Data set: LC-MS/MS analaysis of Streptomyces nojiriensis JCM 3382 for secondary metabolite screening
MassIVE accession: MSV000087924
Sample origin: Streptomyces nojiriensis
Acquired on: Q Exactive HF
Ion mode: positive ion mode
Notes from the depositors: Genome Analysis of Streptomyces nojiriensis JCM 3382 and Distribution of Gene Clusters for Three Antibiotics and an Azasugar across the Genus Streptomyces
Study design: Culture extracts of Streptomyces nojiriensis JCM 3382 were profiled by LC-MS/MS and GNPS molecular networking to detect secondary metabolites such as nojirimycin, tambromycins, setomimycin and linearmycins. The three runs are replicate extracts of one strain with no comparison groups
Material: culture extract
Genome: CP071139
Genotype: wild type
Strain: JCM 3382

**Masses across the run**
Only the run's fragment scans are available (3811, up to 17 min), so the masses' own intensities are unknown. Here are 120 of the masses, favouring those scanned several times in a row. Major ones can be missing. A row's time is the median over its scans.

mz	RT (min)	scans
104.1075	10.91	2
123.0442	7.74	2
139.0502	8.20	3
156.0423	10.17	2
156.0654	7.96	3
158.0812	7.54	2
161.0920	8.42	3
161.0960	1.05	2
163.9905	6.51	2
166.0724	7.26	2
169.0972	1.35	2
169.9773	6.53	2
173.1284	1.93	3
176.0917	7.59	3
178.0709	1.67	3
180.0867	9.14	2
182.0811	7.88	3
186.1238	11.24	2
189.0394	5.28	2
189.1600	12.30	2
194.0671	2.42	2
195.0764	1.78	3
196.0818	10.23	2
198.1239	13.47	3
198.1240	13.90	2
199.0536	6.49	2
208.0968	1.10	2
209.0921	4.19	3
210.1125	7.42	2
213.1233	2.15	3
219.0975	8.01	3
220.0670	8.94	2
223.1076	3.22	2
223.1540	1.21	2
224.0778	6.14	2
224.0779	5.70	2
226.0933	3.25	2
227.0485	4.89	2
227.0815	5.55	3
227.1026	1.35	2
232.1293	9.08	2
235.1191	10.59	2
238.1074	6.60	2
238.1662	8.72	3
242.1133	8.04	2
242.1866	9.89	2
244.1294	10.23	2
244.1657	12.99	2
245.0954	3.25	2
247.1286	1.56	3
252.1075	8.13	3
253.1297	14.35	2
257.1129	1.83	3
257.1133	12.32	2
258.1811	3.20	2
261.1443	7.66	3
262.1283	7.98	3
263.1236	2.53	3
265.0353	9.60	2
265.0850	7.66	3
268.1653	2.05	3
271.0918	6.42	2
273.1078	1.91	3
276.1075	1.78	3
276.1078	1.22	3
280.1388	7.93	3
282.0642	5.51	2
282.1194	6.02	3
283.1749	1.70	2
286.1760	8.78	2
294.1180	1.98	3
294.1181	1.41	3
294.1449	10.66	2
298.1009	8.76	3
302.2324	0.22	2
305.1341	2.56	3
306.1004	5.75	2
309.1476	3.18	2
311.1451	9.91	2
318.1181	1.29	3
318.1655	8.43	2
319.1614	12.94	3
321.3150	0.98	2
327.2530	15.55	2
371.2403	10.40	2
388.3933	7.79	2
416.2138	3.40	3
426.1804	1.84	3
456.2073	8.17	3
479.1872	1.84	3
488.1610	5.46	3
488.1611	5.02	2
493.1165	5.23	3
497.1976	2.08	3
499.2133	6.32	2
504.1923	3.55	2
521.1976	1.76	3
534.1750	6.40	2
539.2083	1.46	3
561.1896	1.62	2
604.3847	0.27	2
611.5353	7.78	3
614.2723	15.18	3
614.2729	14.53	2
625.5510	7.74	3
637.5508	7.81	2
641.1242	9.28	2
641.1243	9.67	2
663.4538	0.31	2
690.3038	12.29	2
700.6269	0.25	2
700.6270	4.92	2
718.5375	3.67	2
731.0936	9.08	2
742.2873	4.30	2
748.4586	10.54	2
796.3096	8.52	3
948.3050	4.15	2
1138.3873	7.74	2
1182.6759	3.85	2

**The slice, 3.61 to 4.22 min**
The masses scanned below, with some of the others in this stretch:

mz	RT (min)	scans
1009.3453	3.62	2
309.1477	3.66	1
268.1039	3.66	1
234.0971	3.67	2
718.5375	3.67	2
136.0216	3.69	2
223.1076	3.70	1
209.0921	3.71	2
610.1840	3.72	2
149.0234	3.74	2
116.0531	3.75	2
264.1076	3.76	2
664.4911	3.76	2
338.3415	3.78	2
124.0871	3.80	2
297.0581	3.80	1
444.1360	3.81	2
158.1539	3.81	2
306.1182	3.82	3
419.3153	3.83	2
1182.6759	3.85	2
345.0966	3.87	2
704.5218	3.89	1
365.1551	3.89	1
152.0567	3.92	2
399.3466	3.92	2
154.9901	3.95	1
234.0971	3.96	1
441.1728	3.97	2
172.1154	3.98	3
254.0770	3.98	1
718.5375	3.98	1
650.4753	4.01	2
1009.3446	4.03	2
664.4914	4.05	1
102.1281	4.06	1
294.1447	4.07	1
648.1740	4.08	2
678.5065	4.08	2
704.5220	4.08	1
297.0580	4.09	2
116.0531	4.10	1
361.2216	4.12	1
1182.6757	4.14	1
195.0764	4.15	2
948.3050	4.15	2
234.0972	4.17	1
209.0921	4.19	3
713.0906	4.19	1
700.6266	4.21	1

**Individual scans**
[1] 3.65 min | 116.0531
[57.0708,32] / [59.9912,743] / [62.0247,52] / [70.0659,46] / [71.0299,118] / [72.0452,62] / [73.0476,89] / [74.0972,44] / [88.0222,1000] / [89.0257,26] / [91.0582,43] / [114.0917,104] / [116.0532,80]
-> Ion formula C5H10NS+; adduct and structure open. Possibly formed in the source. Estimated probability 0.98.
Annotated peaks:
  116.0532: C5H10NS+ (precursor)
  88.0222: C3H6NS+ (C2H4 lost)
  70.0659: C4H8N+ (CH2S lost)
  59.9912: CH2NS+ (C4H8 lost)

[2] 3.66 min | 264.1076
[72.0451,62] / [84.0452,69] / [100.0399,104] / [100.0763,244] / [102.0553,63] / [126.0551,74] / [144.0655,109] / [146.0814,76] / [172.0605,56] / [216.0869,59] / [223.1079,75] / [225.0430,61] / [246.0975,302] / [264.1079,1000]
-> Ion formula C10H18NO7+; adduct and structure open. Estimated probability 1.00.
Annotated peaks:
  264.1079: C10H18NO7+ (precursor)
  246.0975: C10H16NO6+ (H2O lost)
  216.0869: C9H14NO5+ (CH4O2 lost)
  172.0605: C7H10NO4+ (C3H8O3 lost)
  146.0814: C6H12NO3+
  144.0655: C6H10NO3+
  126.0551: C6H8NO2+
  102.0553: C4H8NO2+
  100.0763: C5H10NO+
  100.0399: C4H6NO2+
  84.0452: C4H6NO+
  72.0451: C3H6NO+

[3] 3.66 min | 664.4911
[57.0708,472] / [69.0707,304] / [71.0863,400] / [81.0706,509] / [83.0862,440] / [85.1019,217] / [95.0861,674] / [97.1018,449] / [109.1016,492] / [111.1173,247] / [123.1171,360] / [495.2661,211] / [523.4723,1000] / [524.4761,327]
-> PE 30:0, C35H70NO8P, [M+H]+; phosphatidylethanolamine by its class-specific fragments.
Annotated peaks:
  123.1171: C9H15+
  111.1173: C8H15+
  109.1016: C8H13+
  97.1018: C7H13+
  95.0861: C7H11+
  85.1019: C6H13+
  83.0862: C6H11+
  81.0706: C6H9+
  71.0863: C5H11+
  69.0707: C5H9+
  57.0708: C4H9+

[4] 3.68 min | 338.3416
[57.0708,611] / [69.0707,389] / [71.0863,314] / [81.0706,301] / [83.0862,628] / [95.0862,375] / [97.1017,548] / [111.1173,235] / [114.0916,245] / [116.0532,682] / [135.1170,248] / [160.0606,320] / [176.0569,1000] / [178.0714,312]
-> Ion formula C22H44NO+; adduct and structure open. Estimated probability 1.00. Likely class: Fatty Acyls.
Annotated peaks:
  135.1170: C10H15+
  114.0916: C6H12NO+
  111.1173: C8H15+
  97.1017: C7H13+
  95.0862: C7H11+
  83.0862: C6H11+
  81.0706: C6H9+
  71.0863: C5H11+
  69.0707: C5H9+
  57.0708: C4H9+

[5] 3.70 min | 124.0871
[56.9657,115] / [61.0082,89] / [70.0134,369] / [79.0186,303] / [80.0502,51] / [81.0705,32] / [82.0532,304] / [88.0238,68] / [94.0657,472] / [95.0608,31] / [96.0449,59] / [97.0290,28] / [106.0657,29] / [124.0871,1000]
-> Best ion formula, uncertain: C6H10N3+. This spectrum alone may not be enough to confirm it.

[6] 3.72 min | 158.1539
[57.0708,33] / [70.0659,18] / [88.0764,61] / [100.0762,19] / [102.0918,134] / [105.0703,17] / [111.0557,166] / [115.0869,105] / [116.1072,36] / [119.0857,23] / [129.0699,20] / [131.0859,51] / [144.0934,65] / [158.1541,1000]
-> Likely formula C9H19NO ([M+H]+, ion C9H20NO+).

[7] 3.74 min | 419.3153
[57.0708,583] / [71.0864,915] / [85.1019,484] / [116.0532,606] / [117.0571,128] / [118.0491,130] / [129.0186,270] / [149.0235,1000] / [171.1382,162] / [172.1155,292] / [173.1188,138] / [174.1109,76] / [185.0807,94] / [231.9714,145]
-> Likely formula C26H42O4 ([M+H]+, ion C26H43O4+). Estimated probability 0.89. Likely class: Benzene and substituted derivatives.
Annotated peaks:
  185.0807: C9H13O4+
  171.1382: C10H19O2+
  149.0235: C8H5O3+
  129.0186: C5H5O4+
  85.1019: C6H13+
  71.0864: C5H11+
  57.0708: C4H9+
Candidates for C26H42O4 [M+H]+, with the chance of each:
  Maxacalcitol, C=C1C(=CC=C2CCCC3(C)C2CCC3C(C)OCCC(C)(C)O)CC(O)CC1O: 0.26
  Octyl decyl phthalate, CCCCCCCCCCOC(=O)c1ccccc1C(=O)OCCCCCCCC: 0.08
  Diisononyl phthalate, CC(C)CCCCCCOC(=O)c1ccccc1C(=O)OCCCCCCC(C)C: 0.07
  Dinonyl phthalate, CCCCCCCCCOC(=O)c1ccccc1C(=O)OCCCCCCCCC: 0.03
  something else: 0.56

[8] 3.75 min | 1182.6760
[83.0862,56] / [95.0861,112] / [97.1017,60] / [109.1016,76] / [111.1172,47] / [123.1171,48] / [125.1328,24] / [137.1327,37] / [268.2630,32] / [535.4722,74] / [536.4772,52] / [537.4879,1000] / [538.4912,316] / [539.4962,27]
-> Low-mass fragments fit 109.1016 C8H13+, 97.1017 C7H13+, 95.0861 C7H11+, 83.0862 C6H11+. Formula: undetermined. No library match.

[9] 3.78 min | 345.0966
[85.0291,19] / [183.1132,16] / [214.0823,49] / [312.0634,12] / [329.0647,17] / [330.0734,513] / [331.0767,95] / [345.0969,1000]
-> Ion formula C18H17O7+; adduct and structure open.

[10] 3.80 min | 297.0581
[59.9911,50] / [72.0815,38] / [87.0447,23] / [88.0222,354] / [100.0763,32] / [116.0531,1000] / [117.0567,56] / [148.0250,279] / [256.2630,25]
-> Ion formula C13H11FN4NaS+; adduct and structure open. A better scan would help confirm this.

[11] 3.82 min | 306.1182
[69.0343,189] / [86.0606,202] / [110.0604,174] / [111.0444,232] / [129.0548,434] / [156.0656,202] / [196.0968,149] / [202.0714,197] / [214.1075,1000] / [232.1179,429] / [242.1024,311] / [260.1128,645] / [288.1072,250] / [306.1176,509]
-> Likely formula C12H19NO8 ([M+H]+, ion C12H20NO8+). Estimated probability 0.82.
Annotated peaks:
  306.1176: C12H20NO8+ (precursor)
  260.1128: C11H18NO6+ (CH2O2 lost)
  242.1024: C11H16NO5+ (CH2O2 + H2O lost)
  232.1179: C10H18NO5+ (C2H2O3 lost)
  214.1075: C10H16NO4+ (C2H4O4 lost)
  202.0714: C8H12NO5+
  196.0968: C10H14NO3+
  156.0656: C7H10NO3+
  129.0548: C6H9O3+
  111.0444: C6H7O2+
  110.0604: C6H8NO+
  86.0606: C4H8NO+
  69.0343: C4H5O+

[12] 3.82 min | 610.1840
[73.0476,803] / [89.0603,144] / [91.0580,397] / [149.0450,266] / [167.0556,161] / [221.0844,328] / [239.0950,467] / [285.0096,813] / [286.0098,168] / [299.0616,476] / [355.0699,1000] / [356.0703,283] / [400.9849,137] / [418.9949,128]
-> Low-mass fragments fit 149.0450 C5H9O5+, 89.0603 C4H9O2+. Formula: undetermined. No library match.

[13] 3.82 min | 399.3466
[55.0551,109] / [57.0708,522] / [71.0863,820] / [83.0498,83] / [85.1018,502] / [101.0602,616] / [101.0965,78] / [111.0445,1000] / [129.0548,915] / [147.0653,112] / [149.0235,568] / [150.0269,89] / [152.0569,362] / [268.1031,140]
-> Likely formula C24H46O4 ([M+H]+, ion C24H47O4+). Estimated probability 0.95. Likely class: Fatty Acyls.
Annotated peaks:
  147.0653: C6H11O4+
  129.0548: C6H9O3+
  111.0445: C6H7O2+
  101.0965: C6H13O+
  101.0602: C5H9O2+
  85.1018: C6H13+
  83.0498: C5H7O+
  71.0863: C5H11+
  57.0708: C4H9+
  55.0551: C4H7+
Candidates for C24H46O4 [M+H]+, with the chance of each:
  bis(7-methyloctyl) hexanedioate, CC(C)CCCCCCOC(=O)CCCCC(=O)OCCCCCCC(C)C: 0.16
  dinonyl hexanedioate, CCCCCCCCCOC(=O)CCCCC(=O)OCCCCCCCCC: 0.03
  something else: 0.81

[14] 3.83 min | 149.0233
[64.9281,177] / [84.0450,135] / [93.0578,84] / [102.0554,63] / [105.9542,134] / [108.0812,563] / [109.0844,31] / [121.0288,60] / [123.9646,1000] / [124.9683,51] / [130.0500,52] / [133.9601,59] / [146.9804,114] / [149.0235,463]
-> Best ion formula, uncertain: C8H5O3+. Possibly formed in the source. Some main peaks are unassigned, so the spectrum may be mixed.

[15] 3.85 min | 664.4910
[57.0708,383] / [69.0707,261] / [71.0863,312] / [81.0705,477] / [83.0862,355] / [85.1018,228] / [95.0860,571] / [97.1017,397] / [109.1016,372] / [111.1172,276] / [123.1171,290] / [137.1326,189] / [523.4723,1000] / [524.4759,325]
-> Level 3: PE 30:0 | C35H70NO8P | [M+H]+.
Annotated peaks:
  137.1326: C10H17+
  123.1171: C9H15+
  111.1172: C8H15+
  109.1016: C8H13+
  97.1017: C7H13+
  95.0860: C7H11+
  85.1018: C6H13+
  83.0862: C6H11+
  81.0705: C6H9+
  71.0863: C5H11+
  69.0707: C5H9+
  57.0708: C4H9+

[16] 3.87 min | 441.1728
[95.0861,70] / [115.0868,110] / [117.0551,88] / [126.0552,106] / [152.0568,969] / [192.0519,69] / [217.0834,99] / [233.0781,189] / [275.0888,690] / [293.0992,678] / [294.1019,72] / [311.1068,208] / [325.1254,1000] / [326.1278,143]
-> Best ion formula, uncertain: C19H30NaO10+. This spectrum alone may not be enough to confirm it.

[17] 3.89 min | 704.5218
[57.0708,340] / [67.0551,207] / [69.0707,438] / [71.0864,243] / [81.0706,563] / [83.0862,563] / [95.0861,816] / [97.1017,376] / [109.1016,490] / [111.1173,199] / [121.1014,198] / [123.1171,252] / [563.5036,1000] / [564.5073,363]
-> Lipid: PE 33:1 (C38H74NO8P, [M+H]+).
Annotated peaks:
  123.1171: C9H15+
  121.1014: C9H13+
  111.1173: C8H15+
  109.1016: C8H13+
  97.1017: C7H13+
  95.0861: C7H11+
  83.0862: C6H11+
  81.0706: C6H9+
  71.0864: C5H11+
  69.0707: C5H9+
  67.0551: C5H7+
  57.0708: C4H9+

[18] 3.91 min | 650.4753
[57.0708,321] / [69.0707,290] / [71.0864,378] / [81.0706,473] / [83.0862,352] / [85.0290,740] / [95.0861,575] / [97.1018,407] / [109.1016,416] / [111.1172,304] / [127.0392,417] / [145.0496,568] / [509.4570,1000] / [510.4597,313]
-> Fragments are those of a phosphatidylethanolamine. Mass fits PE 29:0, C34H68NO8P, as [M+H]+.
Annotated peaks:
  509.4570: C32H61O4+
  145.0496: C6H9O4+
  127.0392: C6H7O3+
  111.1172: C8H15+
  109.1016: C8H13+
  97.1018: C7H13+
  95.0861: C7H11+
  85.0290: C4H5O2+
  83.0862: C6H11+
  81.0706: C6H9+
  71.0864: C5H11+
  69.0707: C5H9+
  57.0708: C4H9+

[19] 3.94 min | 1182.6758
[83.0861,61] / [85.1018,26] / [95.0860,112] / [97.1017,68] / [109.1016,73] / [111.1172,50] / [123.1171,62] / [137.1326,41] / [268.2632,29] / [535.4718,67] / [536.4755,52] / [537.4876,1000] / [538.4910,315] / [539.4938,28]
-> Low-mass fragments fit 123.1171 C9H15+, 111.1172 C8H15+, 109.1016 C8H13+, 97.1017 C7H13+, 95.0860 C7H11+, 83.0861 C6H11+. Formula: undetermined. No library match.

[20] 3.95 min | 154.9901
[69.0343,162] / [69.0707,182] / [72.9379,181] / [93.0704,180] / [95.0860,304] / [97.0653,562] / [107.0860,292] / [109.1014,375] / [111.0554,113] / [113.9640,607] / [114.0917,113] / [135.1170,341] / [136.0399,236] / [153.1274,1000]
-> Formula: undetermined. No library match.

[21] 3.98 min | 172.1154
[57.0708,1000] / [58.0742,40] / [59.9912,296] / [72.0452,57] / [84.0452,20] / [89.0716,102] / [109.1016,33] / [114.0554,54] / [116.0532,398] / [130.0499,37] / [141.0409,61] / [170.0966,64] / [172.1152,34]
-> Likely formula C9H17NS ([M+H]+, ion C9H18NS+). Estimated probability 0.99.
Annotated peaks:
  172.1152: C9H18NS+ (precursor)
  116.0532: C5H10NS+ (C4H8 lost)
  59.9912: CH2NS+
  57.0708: C4H9+
Candidates for C9H17NS [M+H]+, with the chance of each:
  CC(C)CCCCCN=C=S (in silico): 0.15
  1-isothiocyanato-2,4,4-trimethylpentane, CC(CN=C=S)CC(C)(C)C: 0.09
  2-isothiocyanato-2,4,4-trimethylpentane, CC(C)(C)CC(C)(C)N=C=S: 0.07
  something else: 0.69

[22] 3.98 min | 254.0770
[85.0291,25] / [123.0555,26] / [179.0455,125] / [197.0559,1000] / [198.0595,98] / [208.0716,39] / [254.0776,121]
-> Likely formula C10H11N3O5 ([M+H]+, ion C10H12N3O5+). Estimated probability 0.87. Likely class: Carboxylic acids and derivatives.
Annotated peaks:
  254.0776: C10H12N3O5+ (precursor)
  197.0559: C8H9N2O4+ (C2H3NO lost)
  179.0455: C8H7N2O3+ (C2H5NO2 lost)
Candidates for C10H11N3O5 [M+H]+, with the chance of each:
  O=C(O)CNC(=O)c1c(O)nc2n(c1=O)CCC2 (in silico): 0.15
  O=C(O)CNC(=O)c1c(O)c2c([nH]c1=O)CNC2: 0.03
  something else: 0.82

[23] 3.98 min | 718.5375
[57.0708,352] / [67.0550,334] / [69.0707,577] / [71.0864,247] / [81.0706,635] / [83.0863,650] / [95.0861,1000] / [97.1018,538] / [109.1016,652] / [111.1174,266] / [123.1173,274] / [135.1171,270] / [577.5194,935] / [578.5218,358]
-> Level 3: PE 34:1 | C39H76NO8P | [M+H]+.
Annotated peaks:
  577.5194: C37H69O4+
  135.1171: C10H15+
  123.1173: C9H15+
  111.1174: C8H15+
  109.1016: C8H13+
  97.1018: C7H13+
  95.0861: C7H11+
  83.0863: C6H11+
  81.0706: C6H9+
  71.0864: C5H11+
  69.0707: C5H9+
  67.0550: C5H7+
  57.0708: C4H9+

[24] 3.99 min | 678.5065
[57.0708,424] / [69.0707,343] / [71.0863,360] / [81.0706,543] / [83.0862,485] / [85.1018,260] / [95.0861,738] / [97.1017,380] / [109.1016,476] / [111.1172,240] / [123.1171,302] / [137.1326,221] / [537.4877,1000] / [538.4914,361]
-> [M+H]+ of PE 31:0, C36H72NO8P (rule-based lipid annotation).
Annotated peaks:
  137.1326: C10H17+
  123.1171: C9H15+
  111.1172: C8H15+
  109.1016: C8H13+
  97.1017: C7H13+
  95.0861: C7H11+
  85.1018: C6H13+
  83.0862: C6H11+
  81.0706: C6H9+
  71.0863: C5H11+
  69.0707: C5H9+
  57.0708: C4H9+

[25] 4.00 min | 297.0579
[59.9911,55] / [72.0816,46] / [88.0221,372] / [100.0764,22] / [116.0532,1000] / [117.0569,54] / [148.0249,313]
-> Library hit: Disulfiram; C10H20N2S4; [M+H]+; CCN(CC)C(=S)SSC(=S)N(CC)CC. (Organic nitrogen compounds > Organonitrogen compounds)

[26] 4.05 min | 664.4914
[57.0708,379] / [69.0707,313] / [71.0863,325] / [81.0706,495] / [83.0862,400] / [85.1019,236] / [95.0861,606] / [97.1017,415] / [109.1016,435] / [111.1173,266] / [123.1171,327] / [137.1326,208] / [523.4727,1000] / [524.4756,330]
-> Fragments are those of a phosphatidylethanolamine. Mass fits PE 30:0, C35H70NO8P, as [M+H]+.
Annotated peaks:
  523.4727: C33H63O4+
  137.1326: C10H17+
  123.1171: C9H15+
  111.1173: C8H15+
  109.1016: C8H13+
  97.1017: C7H13+
  95.0861: C7H11+
  85.1019: C6H13+
  83.0862: C6H11+
  81.0706: C6H9+
  71.0863: C5H11+
  69.0707: C5H9+
  57.0708: C4H9+

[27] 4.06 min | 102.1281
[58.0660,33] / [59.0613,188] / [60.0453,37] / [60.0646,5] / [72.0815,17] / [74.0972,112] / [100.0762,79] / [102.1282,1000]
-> Precursor loses C2H4 to 74.0972. Formula: undetermined. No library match.

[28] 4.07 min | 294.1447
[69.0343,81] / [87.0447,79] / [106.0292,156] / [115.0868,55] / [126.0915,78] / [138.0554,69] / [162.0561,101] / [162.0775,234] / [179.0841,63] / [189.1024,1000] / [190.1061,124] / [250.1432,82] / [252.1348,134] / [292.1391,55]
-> Likely formula C14H19N3O4 ([M+H]+, ion C14H20N3O4+). Estimated probability 0.82.
Annotated peaks:
  252.1348: C12H18N3O3+ (C2H2O lost)
  189.1024: C11H13N2O+
  162.0775: C6H12NO4+
  162.0561: C9H8NO2+
  138.0554: C7H8NO2+
  126.0915: C7H12NO+
  115.0868: C5H11N2O+
  106.0292: C6H4NO+
  87.0447: C4H7O2+
  69.0343: C4H5O+
Candidates for C14H19N3O4 [M+H]+, with the chance of each:
  CC(=O)NC(CCCCNC(=O)c1cccnc1)C(=O)O (in silico): 0.11
  something else: 0.89

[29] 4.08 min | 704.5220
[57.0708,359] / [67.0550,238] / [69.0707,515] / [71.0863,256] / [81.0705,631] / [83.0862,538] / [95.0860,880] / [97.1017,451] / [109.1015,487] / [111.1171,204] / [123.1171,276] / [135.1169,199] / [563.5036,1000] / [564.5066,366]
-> Fragments are those of a phosphatidylethanolamine. Mass fits PE 33:1, C38H74NO8P, as [M+H]+.
Annotated peaks:
  135.1169: C10H15+
  123.1171: C9H15+
  111.1171: C8H15+
  109.1015: C8H13+
  97.1017: C7H13+
  95.0860: C7H11+
  83.0862: C6H11+
  81.0705: C6H9+
  71.0863: C5H11+
  69.0707: C5H9+
  67.0550: C5H7+
  57.0708: C4H9+

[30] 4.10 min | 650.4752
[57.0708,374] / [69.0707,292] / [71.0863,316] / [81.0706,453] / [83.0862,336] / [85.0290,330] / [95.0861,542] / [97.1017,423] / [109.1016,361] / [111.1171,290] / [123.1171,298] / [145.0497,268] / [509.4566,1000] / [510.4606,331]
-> phosphatidylethanolamine; PE 29:0; C34H68NO8P; [M+H]+.
Annotated peaks:
  145.0497: C6H9O4+
  123.1171: C9H15+
  111.1171: C8H15+
  109.1016: C8H13+
  97.1017: C7H13+
  95.0861: C7H11+
  85.0290: C4H5O2+
  83.0862: C6H11+
  81.0706: C6H9+
  71.0863: C5H11+
  69.0707: C5H9+
  57.0708: C4H9+

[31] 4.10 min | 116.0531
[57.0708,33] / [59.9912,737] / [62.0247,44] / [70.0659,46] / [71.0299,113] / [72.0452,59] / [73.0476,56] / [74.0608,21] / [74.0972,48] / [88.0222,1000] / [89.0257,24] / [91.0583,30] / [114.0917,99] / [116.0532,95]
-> Ion formula C5H10NS+; adduct and structure open. Possibly formed in the source. Estimated probability 0.98.
Annotated peaks:
  116.0532: C5H10NS+ (precursor)
  88.0222: C3H6NS+ (C2H4 lost)
  70.0659: C4H8N+ (CH2S lost)
  59.9912: CH2NS+ (C4H8 lost)

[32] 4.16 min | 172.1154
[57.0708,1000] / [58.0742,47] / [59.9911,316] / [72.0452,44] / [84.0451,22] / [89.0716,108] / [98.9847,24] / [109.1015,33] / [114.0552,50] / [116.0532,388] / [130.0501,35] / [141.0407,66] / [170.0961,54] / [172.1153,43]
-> Likely formula C9H17NS ([M+H]+, ion C9H18NS+). Estimated probability 0.99.
Annotated peaks:
  172.1153: C9H18NS+ (precursor)
  116.0532: C5H10NS+ (C4H8 lost)
  59.9911: CH2NS+
  57.0708: C4H9+
Candidates for C9H17NS [M+H]+, with the chance of each:
  CC(C)CCCCCN=C=S (in silico): 0.15
  1-isothiocyanato-2,4,4-trimethylpentane, CC(CN=C=S)CC(C)(C)C: 0.09
  2-isothiocyanato-2,4,4-trimethylpentane, CC(C)(C)CC(C)(C)N=C=S: 0.07
  something else: 0.69

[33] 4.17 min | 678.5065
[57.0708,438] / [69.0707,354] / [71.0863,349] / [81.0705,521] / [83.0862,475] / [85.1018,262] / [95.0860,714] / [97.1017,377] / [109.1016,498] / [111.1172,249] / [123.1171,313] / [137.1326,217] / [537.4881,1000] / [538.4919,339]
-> Lipid: PE 31:0 (C36H72NO8P, [M+H]+).
Annotated peaks:
  537.4881: C34H65O4+
  137.1326: C10H17+
  123.1171: C9H15+
  111.1172: C8H15+
  109.1016: C8H13+
  97.1017: C7H13+
  95.0860: C7H11+
  85.1018: C6H13+
  83.0862: C6H11+
  81.0705: C6H9+
  71.0863: C5H11+
  69.0707: C5H9+
  57.0708: C4H9+

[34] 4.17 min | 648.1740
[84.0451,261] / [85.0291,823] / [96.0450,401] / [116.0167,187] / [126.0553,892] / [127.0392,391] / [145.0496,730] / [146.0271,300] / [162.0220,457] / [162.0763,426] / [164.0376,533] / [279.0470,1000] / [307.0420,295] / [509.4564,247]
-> Low-mass fragments fit 127.0392 C6H7O3+, 126.0553 C6H8NO2+, 96.0450 C5H6NO+, 85.0291 C4H5O2+, 84.0451 C4H6NO+. Formula: undetermined. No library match.

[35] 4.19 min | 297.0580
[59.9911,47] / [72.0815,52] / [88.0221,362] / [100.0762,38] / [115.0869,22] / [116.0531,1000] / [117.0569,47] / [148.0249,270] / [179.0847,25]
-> Disulfiram, C10H20N2S4, [M+H]+, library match (level 2). SMILES CCN(CC)C(=S)SSC(=S)N(CC)CC. Compound class: Organic nitrogen compounds > Organonitrogen compounds.

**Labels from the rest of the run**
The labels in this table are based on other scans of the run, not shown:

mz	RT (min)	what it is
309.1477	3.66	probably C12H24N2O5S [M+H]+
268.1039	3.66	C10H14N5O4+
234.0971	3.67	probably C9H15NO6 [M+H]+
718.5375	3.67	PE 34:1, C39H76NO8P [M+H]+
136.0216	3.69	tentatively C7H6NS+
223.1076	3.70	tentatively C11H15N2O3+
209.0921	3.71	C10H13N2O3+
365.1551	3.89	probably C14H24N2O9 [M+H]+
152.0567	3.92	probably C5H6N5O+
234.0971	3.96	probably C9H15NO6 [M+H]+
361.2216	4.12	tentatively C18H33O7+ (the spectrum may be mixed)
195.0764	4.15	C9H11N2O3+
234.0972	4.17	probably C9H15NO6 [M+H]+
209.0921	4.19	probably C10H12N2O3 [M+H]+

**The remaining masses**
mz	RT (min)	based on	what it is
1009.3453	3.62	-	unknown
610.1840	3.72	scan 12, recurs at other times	unknown (perhaps background, or a peak's tail)
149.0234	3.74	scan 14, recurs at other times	tentatively C8H5O3+ (the spectrum may be mixed) (perhaps background, or a peak's tail)
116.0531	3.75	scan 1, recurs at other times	C5H10NS+ (perhaps background, or a peak's tail)
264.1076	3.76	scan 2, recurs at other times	C10H18NO7+ (perhaps background, or a peak's tail)
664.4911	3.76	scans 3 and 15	PE 30:0, C35H70NO8P [M+H]+
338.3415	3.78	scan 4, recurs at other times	C22H44NO+ (perhaps background, or a peak's tail)
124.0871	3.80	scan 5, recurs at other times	tentatively C6H10N3+ (perhaps background, or a peak's tail)
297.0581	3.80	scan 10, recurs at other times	probably C13H11FN4NaS+ (perhaps background, or a peak's tail)
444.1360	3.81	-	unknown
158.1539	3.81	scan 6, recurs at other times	probably C9H19NO [M+H]+ (perhaps background, or a peak's tail)
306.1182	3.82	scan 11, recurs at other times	probably C12H19NO8 [M+H]+ (perhaps background, or a peak's tail)
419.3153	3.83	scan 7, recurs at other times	probably C26H42O4 [M+H]+ (perhaps background, or a peak's tail)
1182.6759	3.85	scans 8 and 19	unknown
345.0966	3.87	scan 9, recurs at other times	probably C18H17O7+ (perhaps background, or a peak's tail)
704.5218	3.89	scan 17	PE 33:1, C38H74NO8P [M+H]+
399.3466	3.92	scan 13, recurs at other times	probably C24H46O4 [M+H]+ (perhaps background, or a peak's tail)
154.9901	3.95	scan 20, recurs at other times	unknown (perhaps background, or a peak's tail)
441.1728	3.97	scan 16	tentatively C19H30NaO10+
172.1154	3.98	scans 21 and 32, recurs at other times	probably C9H17NS [M+H]+ (perhaps background, or a peak's tail)
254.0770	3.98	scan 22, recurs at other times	probably C10H11N3O5 [M+H]+ (perhaps background, or a peak's tail)
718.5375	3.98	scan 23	PE 34:1, C39H76NO8P [M+H]+
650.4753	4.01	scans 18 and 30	PE 29:0, C34H68NO8P [M+H]+
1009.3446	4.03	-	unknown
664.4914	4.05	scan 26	PE 30:0, C35H70NO8P [M+H]+
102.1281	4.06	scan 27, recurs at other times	unknown (perhaps background, or a peak's tail)
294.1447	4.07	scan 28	probably C14H19N3O4 [M+H]+
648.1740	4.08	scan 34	unknown
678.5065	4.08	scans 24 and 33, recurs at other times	PE 31:0, C36H72NO8P [M+H]+ (perhaps background, or a peak's tail)
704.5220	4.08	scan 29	PE 33:1, C38H74NO8P [M+H]+
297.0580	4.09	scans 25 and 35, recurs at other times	putatively Disulfiram, C10H20N2S4 [M+H]+ (perhaps background, or a peak's tail)
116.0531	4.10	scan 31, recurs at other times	C5H10NS+ (perhaps background, or a peak's tail)
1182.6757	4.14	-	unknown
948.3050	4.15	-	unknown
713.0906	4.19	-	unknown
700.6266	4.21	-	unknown